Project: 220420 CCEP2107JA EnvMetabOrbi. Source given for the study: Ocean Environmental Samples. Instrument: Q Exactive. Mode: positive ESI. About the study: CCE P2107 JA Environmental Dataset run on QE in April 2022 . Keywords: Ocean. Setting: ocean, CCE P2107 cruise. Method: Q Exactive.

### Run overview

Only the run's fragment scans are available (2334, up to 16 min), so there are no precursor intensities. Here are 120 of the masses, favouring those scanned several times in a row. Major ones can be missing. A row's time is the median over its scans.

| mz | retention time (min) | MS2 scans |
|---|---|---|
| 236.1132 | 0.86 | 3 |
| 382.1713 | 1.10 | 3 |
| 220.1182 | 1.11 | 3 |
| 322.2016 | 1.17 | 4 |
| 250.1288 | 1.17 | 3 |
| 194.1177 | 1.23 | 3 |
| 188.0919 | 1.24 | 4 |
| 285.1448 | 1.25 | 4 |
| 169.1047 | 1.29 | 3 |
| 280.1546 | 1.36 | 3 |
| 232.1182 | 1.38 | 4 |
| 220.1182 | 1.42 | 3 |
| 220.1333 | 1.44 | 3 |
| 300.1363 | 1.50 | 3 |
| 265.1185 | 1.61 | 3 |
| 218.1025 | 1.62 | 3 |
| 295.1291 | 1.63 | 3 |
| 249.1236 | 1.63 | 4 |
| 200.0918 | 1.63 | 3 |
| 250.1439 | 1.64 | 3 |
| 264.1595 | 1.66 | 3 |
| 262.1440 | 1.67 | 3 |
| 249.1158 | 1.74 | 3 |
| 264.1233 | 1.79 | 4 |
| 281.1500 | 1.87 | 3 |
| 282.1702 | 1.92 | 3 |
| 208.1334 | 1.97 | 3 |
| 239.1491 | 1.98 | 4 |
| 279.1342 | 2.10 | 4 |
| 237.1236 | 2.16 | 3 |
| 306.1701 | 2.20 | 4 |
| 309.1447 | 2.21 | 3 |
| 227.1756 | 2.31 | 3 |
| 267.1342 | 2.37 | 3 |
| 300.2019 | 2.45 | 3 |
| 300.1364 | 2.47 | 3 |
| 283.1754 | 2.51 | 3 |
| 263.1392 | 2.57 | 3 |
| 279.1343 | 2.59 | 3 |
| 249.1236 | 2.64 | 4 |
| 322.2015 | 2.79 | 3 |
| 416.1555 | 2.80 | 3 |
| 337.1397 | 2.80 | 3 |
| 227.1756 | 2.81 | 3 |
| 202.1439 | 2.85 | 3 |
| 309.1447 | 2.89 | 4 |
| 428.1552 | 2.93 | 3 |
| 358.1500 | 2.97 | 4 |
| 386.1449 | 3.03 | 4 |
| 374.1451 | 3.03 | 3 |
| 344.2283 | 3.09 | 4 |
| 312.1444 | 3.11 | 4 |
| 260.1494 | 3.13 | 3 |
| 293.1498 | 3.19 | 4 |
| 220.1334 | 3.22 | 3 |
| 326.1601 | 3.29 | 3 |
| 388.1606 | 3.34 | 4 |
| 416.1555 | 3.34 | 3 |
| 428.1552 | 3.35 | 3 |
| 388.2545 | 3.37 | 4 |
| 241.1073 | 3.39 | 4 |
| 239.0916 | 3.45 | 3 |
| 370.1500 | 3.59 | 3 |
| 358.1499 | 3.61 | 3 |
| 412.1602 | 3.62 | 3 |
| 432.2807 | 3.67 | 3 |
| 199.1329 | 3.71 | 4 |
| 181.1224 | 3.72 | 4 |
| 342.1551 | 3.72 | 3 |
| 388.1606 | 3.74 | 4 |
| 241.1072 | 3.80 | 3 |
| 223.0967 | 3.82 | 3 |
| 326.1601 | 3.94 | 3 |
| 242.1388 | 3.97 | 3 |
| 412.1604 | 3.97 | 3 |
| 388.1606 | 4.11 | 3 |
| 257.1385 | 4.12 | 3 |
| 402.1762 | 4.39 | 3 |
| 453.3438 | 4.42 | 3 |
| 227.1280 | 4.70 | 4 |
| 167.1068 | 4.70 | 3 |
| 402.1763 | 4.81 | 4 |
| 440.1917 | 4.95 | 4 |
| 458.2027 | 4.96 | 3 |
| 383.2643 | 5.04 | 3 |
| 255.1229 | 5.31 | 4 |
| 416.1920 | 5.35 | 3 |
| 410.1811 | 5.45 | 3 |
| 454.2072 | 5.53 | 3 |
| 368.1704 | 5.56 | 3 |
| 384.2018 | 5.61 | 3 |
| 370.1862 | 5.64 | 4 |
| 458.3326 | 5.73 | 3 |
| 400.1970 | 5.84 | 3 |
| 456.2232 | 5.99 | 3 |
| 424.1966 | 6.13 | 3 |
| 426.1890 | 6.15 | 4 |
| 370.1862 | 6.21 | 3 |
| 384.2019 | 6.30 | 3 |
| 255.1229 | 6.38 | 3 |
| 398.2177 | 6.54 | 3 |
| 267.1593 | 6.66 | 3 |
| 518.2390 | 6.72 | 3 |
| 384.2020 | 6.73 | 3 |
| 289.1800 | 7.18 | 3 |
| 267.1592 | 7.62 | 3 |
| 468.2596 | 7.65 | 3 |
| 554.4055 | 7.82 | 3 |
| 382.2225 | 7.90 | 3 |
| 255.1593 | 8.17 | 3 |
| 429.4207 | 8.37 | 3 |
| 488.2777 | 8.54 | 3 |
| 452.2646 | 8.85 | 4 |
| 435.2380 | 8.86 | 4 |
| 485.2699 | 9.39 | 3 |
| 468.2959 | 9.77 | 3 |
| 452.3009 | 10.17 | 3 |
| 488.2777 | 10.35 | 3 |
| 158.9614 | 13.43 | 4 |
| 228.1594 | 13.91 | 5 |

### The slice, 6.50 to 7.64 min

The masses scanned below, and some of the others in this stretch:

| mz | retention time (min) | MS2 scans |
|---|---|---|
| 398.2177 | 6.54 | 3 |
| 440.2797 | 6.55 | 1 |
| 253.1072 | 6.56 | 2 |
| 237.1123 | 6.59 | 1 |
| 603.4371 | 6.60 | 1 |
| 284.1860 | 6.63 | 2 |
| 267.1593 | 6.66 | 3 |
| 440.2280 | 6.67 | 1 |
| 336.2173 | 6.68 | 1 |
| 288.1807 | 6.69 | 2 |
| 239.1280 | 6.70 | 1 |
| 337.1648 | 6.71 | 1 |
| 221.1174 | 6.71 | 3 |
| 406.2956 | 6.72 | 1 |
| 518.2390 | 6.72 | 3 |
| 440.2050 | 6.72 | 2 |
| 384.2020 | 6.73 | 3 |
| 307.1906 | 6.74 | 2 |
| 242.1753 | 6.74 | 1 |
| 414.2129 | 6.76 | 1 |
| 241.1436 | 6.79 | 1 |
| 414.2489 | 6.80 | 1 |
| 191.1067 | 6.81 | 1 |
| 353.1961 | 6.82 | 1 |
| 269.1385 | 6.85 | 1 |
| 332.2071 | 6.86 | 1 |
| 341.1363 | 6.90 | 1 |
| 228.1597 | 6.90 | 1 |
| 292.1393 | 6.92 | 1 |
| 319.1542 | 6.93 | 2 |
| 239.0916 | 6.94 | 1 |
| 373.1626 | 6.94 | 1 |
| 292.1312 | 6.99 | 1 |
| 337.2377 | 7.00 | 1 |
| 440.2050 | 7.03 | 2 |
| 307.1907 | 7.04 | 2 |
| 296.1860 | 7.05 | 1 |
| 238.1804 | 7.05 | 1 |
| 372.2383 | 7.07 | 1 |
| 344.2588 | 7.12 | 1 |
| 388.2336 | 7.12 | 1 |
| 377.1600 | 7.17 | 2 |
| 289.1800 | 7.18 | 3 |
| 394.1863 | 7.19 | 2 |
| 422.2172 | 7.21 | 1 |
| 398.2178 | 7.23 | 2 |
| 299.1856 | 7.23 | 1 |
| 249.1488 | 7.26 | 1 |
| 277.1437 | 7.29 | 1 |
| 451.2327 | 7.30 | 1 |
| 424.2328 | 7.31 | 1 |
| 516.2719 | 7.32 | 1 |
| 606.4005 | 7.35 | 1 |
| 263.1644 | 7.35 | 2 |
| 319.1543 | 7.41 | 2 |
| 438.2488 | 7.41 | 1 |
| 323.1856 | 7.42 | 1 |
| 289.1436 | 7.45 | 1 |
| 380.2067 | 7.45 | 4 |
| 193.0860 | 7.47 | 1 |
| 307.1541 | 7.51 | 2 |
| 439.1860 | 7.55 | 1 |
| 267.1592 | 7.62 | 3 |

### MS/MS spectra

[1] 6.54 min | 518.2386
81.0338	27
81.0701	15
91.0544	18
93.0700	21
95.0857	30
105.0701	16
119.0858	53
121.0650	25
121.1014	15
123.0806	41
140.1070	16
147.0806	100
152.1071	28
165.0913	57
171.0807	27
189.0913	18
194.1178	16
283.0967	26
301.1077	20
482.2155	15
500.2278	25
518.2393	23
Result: Fragment formulas: 165.0913 C10H13O2+, 152.1071 C9H14NO+, 147.0806 C10H11O+, 123.0806 C8H11O+, 119.0858 C9H11+, 95.0857 C7H11+. The ion is C27H36NO9+. Confidence 0.91.

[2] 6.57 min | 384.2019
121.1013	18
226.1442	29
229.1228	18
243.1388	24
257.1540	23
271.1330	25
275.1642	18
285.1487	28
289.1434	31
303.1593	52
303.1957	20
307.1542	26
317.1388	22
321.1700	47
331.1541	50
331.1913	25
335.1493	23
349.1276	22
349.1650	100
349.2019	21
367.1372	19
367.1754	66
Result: Fragments: 367.1754 C19H27O7+, 349.1650 C19H25O6+, 303.1593 C18H23O4+. The ion is C19H30NO7+. Confidence 1.00.

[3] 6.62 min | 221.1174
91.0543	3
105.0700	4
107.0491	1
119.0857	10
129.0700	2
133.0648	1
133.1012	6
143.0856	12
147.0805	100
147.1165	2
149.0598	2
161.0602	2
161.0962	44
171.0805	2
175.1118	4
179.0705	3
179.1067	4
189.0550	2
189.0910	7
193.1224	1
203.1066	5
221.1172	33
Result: Fragments: 161.0962 C11H13O+, 147.0805 C10H11O+, 143.0856 C11H11+, 119.0857 C9H11+. The ion is C13H17O3+. Confidence 1.00.

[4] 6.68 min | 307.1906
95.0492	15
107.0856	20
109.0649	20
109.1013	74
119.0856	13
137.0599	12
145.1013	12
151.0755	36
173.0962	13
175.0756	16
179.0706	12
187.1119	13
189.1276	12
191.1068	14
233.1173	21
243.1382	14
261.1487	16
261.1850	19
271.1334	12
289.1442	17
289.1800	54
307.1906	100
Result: Fragment formulas: 289.1800 C18H25O3+, 151.0755 C9H11O2+, 109.1013 C8H13+. The ion is C18H27O4+. Confidence 0.99.

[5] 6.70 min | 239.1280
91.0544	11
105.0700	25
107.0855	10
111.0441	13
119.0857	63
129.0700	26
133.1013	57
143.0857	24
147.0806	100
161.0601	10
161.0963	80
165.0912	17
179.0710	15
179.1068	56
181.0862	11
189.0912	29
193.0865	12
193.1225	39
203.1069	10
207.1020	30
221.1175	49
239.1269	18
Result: Fragments: 221.1175 C13H17O3+, 193.1225 C12H17O2+, 179.1068 C11H15O2+, 161.0963 C11H13O+, 147.0806 C10H11O+, 119.0857 C9H11+. The ion is C13H19O4+. Confidence 1.00.

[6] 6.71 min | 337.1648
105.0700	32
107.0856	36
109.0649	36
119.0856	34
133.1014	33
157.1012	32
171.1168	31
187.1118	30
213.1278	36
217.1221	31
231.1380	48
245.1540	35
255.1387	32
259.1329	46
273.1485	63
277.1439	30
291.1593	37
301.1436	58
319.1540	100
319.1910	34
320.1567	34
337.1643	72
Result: Assigned product ions: 319.1540 C18H23O5+, 273.1485 C17H21O3+. The ion is C18H25O6+. Confidence 1.00.

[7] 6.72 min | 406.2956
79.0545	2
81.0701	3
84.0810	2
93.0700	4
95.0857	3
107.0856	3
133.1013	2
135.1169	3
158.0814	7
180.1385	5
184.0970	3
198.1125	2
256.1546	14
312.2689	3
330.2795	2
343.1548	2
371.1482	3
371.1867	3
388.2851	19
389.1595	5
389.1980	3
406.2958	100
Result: Assigned ions: 388.2851 C24H38NO3+, 256.1546 C13H22NO4+, 180.1385 C11H18NO+, 158.0814 C7H12NO3+, 95.0857 C7H11+, 93.0700 C7H9+. The ion is C24H40NO4+. Confidence 1.00.

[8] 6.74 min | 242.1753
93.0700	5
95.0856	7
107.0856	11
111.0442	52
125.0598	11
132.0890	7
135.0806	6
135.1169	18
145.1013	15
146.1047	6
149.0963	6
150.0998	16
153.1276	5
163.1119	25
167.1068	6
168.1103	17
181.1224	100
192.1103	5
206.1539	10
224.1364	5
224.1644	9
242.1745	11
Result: The ion is C13H24NO3+. Confidence 1.00.

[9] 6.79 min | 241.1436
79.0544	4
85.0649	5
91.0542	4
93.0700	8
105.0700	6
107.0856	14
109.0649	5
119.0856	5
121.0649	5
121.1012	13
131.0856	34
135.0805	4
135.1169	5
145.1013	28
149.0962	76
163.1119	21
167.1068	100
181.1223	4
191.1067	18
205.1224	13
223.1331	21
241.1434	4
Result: Fragment formulas: 223.1331 C13H19O3+, 191.1067 C12H15O2+, 167.1068 C10H15O2+, 163.1119 C11H15O+. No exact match. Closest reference: Methyl jasmonate, CCC=CCC1C(=O)CCC1CC(=O)OC ([M+H]+ 225.1485), shifted by +15.9949 (+O). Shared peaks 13, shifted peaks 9. Likely C13H20O4, observed as [M+H]+. The formula is firmer than the structure.

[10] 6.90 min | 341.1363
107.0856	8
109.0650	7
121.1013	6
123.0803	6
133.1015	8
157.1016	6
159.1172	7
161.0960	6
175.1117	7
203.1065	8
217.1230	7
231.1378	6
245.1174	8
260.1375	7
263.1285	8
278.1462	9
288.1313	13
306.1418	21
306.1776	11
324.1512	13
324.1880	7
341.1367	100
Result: The ion is C18H22NaO5+. Another ion of the same compound would help confirm this. Confidence 0.98.

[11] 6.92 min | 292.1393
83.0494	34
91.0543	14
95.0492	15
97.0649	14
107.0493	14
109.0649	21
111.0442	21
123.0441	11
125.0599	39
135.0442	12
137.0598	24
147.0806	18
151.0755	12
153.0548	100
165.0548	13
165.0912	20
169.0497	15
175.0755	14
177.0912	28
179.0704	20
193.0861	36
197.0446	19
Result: Fragment formulas: 193.0861 C11H13O3+, 153.0548 C8H9O3+, 125.0599 C7H9O2+. Ion C12H22NO7+, likely [M+NH4]+ of C12H18O7; structure open. Confidence 0.99.

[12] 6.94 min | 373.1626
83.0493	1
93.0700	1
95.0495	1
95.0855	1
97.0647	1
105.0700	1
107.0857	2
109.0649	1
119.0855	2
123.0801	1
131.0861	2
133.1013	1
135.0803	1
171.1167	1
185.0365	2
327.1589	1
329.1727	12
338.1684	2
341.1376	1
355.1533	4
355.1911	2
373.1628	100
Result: Peaks explained: 329.1727 C18H26NaO4+, 171.1167 C13H15+, 123.0801 C8H11O+, 119.0855 C9H11+, 107.0857 C8H11+, 95.0855 C7H11+. Ion C19H26NaO6+, likely [M+Na]+ of C19H26O6; structure open. Confidence 0.96.

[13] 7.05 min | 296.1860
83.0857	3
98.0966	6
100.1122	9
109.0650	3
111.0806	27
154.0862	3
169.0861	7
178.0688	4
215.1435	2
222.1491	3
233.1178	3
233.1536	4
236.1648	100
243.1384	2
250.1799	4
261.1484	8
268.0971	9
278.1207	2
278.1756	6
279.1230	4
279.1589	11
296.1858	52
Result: Fragment formulas: 279.1589 C16H23O4+, 261.1484 C16H21O3+, 236.1648 C14H22NO2+, 169.0861 C9H13O3+, 111.0806 C7H11O+, 100.1122 C6H14N+. The ion is C16H26NO4+. Confidence 1.00.

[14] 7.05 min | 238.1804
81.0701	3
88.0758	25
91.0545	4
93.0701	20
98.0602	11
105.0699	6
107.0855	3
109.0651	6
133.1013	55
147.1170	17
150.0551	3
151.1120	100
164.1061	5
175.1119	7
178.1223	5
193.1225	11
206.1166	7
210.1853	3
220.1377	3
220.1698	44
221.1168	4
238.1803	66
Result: Assigned ions: 220.1698 C14H22NO+, 151.1120 C10H15O+, 147.1170 C11H15+, 98.0602 C5H8NO+, 93.0701 C7H9+, 88.0758 C4H10NO+. Ion C14H24NO2+, likely [M+H]+ of C14H23NO2; structure open. Confidence 0.86.

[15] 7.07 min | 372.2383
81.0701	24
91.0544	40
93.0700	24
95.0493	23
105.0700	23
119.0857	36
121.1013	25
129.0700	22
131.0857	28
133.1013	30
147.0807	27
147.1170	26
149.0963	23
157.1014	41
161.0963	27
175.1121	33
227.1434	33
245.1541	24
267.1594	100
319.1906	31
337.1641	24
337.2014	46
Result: Assigned product ions: 337.2014 C19H29O5+, 267.1594 C15H23O4+, 157.1014 C12H13+, 91.0544 C7H7+. Ion C19H34NO6+, likely [M+NH4]+ of C19H30O6; structure open. Confidence 0.98.

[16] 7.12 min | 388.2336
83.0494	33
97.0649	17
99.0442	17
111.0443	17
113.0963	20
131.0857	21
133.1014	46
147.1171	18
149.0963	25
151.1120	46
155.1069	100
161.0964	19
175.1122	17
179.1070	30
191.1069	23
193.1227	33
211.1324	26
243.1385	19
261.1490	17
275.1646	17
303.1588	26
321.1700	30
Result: Fragment formulas: 193.1227 C12H17O2+, 155.1069 C9H15O2+, 151.1120 C10H15O+, 83.0494 C5H7O+. Ion C19H34NO7+, likely [M+NH4]+ of C19H30O7; structure open. Confidence 0.99.

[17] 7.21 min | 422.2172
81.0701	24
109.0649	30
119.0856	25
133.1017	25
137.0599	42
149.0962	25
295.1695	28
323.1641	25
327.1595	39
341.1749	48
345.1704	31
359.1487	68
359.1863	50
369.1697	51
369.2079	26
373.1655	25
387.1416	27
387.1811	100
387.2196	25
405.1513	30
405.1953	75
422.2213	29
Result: Assigned ions: 387.1811 C22H27O6+, 359.1487 C20H23O6+. Ion C22H32NO7+, likely [M+NH4]+ of C22H28O7; structure open. Confidence 0.95.

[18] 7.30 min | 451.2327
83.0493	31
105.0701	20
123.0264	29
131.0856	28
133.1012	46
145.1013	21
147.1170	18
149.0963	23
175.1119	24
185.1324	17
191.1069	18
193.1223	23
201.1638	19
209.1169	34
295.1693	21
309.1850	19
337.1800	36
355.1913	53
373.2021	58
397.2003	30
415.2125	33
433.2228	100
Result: Peaks explained: 433.2228 C24H33O7+, 373.2021 C22H29O5+, 355.1913 C22H27O4+, 337.1800 C22H25O3+. The ion is C24H35O8+. Confidence 0.99.

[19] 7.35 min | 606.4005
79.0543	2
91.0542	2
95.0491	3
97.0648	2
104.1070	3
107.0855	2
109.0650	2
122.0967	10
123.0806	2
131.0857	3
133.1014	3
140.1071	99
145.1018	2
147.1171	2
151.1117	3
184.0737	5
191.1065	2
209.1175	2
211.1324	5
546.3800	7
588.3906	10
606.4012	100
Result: Fragments: 588.3906 C34H54NO7+, 140.1071 C8H14NO+, 122.0967 C8H12N+. The ion is C34H56NO8+. Confidence 0.96.

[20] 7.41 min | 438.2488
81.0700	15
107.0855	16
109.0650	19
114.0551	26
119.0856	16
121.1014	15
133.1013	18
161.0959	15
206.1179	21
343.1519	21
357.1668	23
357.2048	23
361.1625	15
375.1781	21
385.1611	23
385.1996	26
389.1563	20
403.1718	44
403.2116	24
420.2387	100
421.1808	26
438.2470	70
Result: Assigned product ions: 420.2387 C23H34NO6+, 403.2116 C23H31O6+, 206.1179 C12H16NO2+, 109.0650 C7H9O+. The ion is C23H36NO7+. Confidence 0.96.

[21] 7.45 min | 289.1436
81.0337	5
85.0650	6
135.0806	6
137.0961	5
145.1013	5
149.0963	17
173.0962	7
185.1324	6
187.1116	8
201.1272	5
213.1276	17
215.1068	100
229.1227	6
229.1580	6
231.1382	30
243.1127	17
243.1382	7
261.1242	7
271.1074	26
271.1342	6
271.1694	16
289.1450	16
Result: Assigned ions: 231.1382 C15H19O2+, 215.1068 C14H15O2+, 213.1276 C15H17O+. The ion is C17H21O4+. Confidence 1.00.

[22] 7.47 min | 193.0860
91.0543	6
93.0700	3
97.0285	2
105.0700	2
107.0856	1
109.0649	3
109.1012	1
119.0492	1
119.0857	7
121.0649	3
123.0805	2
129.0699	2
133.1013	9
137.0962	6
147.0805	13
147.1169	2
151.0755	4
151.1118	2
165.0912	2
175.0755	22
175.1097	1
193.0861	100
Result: Assigned product ions: 175.0755 C11H11O2+, 147.0805 C10H11O+, 137.0962 C9H13O+, 119.0857 C9H11+. Ion C11H13O3+, likely [M+H]+ of C11H12O3; structure open. Confidence 0.81.

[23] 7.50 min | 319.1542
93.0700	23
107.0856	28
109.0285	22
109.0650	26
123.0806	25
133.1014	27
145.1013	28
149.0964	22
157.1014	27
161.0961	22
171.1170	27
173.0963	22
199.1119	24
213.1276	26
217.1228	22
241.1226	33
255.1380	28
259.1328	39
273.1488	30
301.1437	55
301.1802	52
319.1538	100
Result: Peaks explained: 301.1437 C18H21O4+, 259.1328 C16H19O3+. The ion is C18H23O5+. May be an in-source fragment. Confidence 0.99.

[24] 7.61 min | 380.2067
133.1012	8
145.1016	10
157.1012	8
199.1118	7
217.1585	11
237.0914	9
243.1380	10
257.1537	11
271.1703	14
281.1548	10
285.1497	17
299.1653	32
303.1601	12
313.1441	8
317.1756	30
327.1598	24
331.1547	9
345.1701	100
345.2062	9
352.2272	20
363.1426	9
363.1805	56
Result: Fragment formulas: 363.1805 C20H27O6+, 345.1701 C20H25O5+, 299.1653 C19H23O3+. Ion C20H30NO6+, likely [M+NH4]+ of C20H26O6; structure open. Confidence 0.97.

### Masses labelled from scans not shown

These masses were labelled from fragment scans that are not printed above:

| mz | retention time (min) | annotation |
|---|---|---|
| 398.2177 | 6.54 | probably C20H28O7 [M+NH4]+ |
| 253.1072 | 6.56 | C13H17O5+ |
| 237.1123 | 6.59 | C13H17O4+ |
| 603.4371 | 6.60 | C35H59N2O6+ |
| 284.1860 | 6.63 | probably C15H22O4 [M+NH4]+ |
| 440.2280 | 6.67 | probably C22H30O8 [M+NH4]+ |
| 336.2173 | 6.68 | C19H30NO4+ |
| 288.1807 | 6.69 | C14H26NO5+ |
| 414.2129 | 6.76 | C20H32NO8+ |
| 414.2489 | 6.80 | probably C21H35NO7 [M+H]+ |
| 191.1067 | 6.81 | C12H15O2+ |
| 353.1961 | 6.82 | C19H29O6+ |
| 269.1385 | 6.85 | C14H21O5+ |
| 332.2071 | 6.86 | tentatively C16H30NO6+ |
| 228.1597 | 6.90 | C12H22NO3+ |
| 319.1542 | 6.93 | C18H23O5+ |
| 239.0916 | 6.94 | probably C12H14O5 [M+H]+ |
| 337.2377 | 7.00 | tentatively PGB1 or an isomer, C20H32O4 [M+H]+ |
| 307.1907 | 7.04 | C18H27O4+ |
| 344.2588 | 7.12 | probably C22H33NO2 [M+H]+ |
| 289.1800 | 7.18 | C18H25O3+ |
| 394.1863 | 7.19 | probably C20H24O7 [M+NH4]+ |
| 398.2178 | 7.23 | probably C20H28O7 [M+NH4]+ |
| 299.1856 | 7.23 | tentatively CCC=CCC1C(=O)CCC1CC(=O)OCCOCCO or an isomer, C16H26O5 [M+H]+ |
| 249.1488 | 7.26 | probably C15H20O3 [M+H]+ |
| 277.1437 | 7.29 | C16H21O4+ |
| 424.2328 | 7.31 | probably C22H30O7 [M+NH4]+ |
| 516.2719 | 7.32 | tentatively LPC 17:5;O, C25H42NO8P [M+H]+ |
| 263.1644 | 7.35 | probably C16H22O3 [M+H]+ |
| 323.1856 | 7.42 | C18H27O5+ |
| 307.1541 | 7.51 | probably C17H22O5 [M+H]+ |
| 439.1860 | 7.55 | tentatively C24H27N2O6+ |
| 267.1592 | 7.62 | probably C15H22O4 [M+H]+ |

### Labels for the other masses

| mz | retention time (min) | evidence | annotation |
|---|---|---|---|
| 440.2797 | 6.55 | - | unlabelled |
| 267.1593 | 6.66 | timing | probably [M+H]+ of the molecule that gives 284.1860 (C15H22O4) |
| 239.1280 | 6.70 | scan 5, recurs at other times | C13H19O4+ (perhaps background, or a peak's tail) |
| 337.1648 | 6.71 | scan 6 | C18H25O6+ |
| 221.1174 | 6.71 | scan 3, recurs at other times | C13H17O3+ (perhaps background, or a peak's tail) |
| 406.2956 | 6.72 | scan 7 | C24H40NO4+ |
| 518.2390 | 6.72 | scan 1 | C27H36NO9+ |
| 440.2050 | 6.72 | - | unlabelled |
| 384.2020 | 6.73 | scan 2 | C19H30NO7+ |
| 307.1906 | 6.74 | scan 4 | C18H27O4+ |
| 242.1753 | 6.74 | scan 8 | C13H24NO3+ |
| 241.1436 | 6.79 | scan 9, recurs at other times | probably C13H20O4 [M+H]+ (perhaps background, or a peak's tail) |
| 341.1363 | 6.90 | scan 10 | probably C18H22NaO5+ |
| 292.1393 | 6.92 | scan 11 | probably C12H18O7 [M+NH4]+ |
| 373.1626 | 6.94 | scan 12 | probably C19H26O6 [M+Na]+ |
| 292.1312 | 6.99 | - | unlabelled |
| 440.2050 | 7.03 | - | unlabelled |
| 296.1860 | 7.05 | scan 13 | C16H26NO4+ |
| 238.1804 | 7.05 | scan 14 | probably C14H23NO2 [M+H]+ |
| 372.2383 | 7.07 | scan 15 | probably C19H30O6 [M+NH4]+ |
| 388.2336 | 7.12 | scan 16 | probably C19H30O7 [M+NH4]+ |
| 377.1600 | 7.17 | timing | probably [M+H]+ of the molecule that gives 394.1863 (C20H24O7) |
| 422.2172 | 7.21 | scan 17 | probably C22H28O7 [M+NH4]+ |
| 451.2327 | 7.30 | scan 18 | C24H35O8+ |
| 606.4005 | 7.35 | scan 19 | C34H56NO8+ |
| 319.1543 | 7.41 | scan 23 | C18H23O5+ |
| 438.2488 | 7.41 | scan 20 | C23H36NO7+ |
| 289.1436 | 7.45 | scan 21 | C17H21O4+ |
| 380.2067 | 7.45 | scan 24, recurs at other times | probably C20H26O6 [M+NH4]+ (perhaps background, or a peak's tail) |
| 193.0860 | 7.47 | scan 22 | probably C11H12O3 [M+H]+ |

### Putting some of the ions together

- At 6.63 min, 2 masses probably come from one molecule, C15H22O4: 284.1860 [M+NH4]+ and 267.1593 [M+H]+.
- At 7.19 min, 2 masses probably come from one molecule, C20H24O7: 394.1863 [M+NH4]+ and 377.1600 [M+H]+.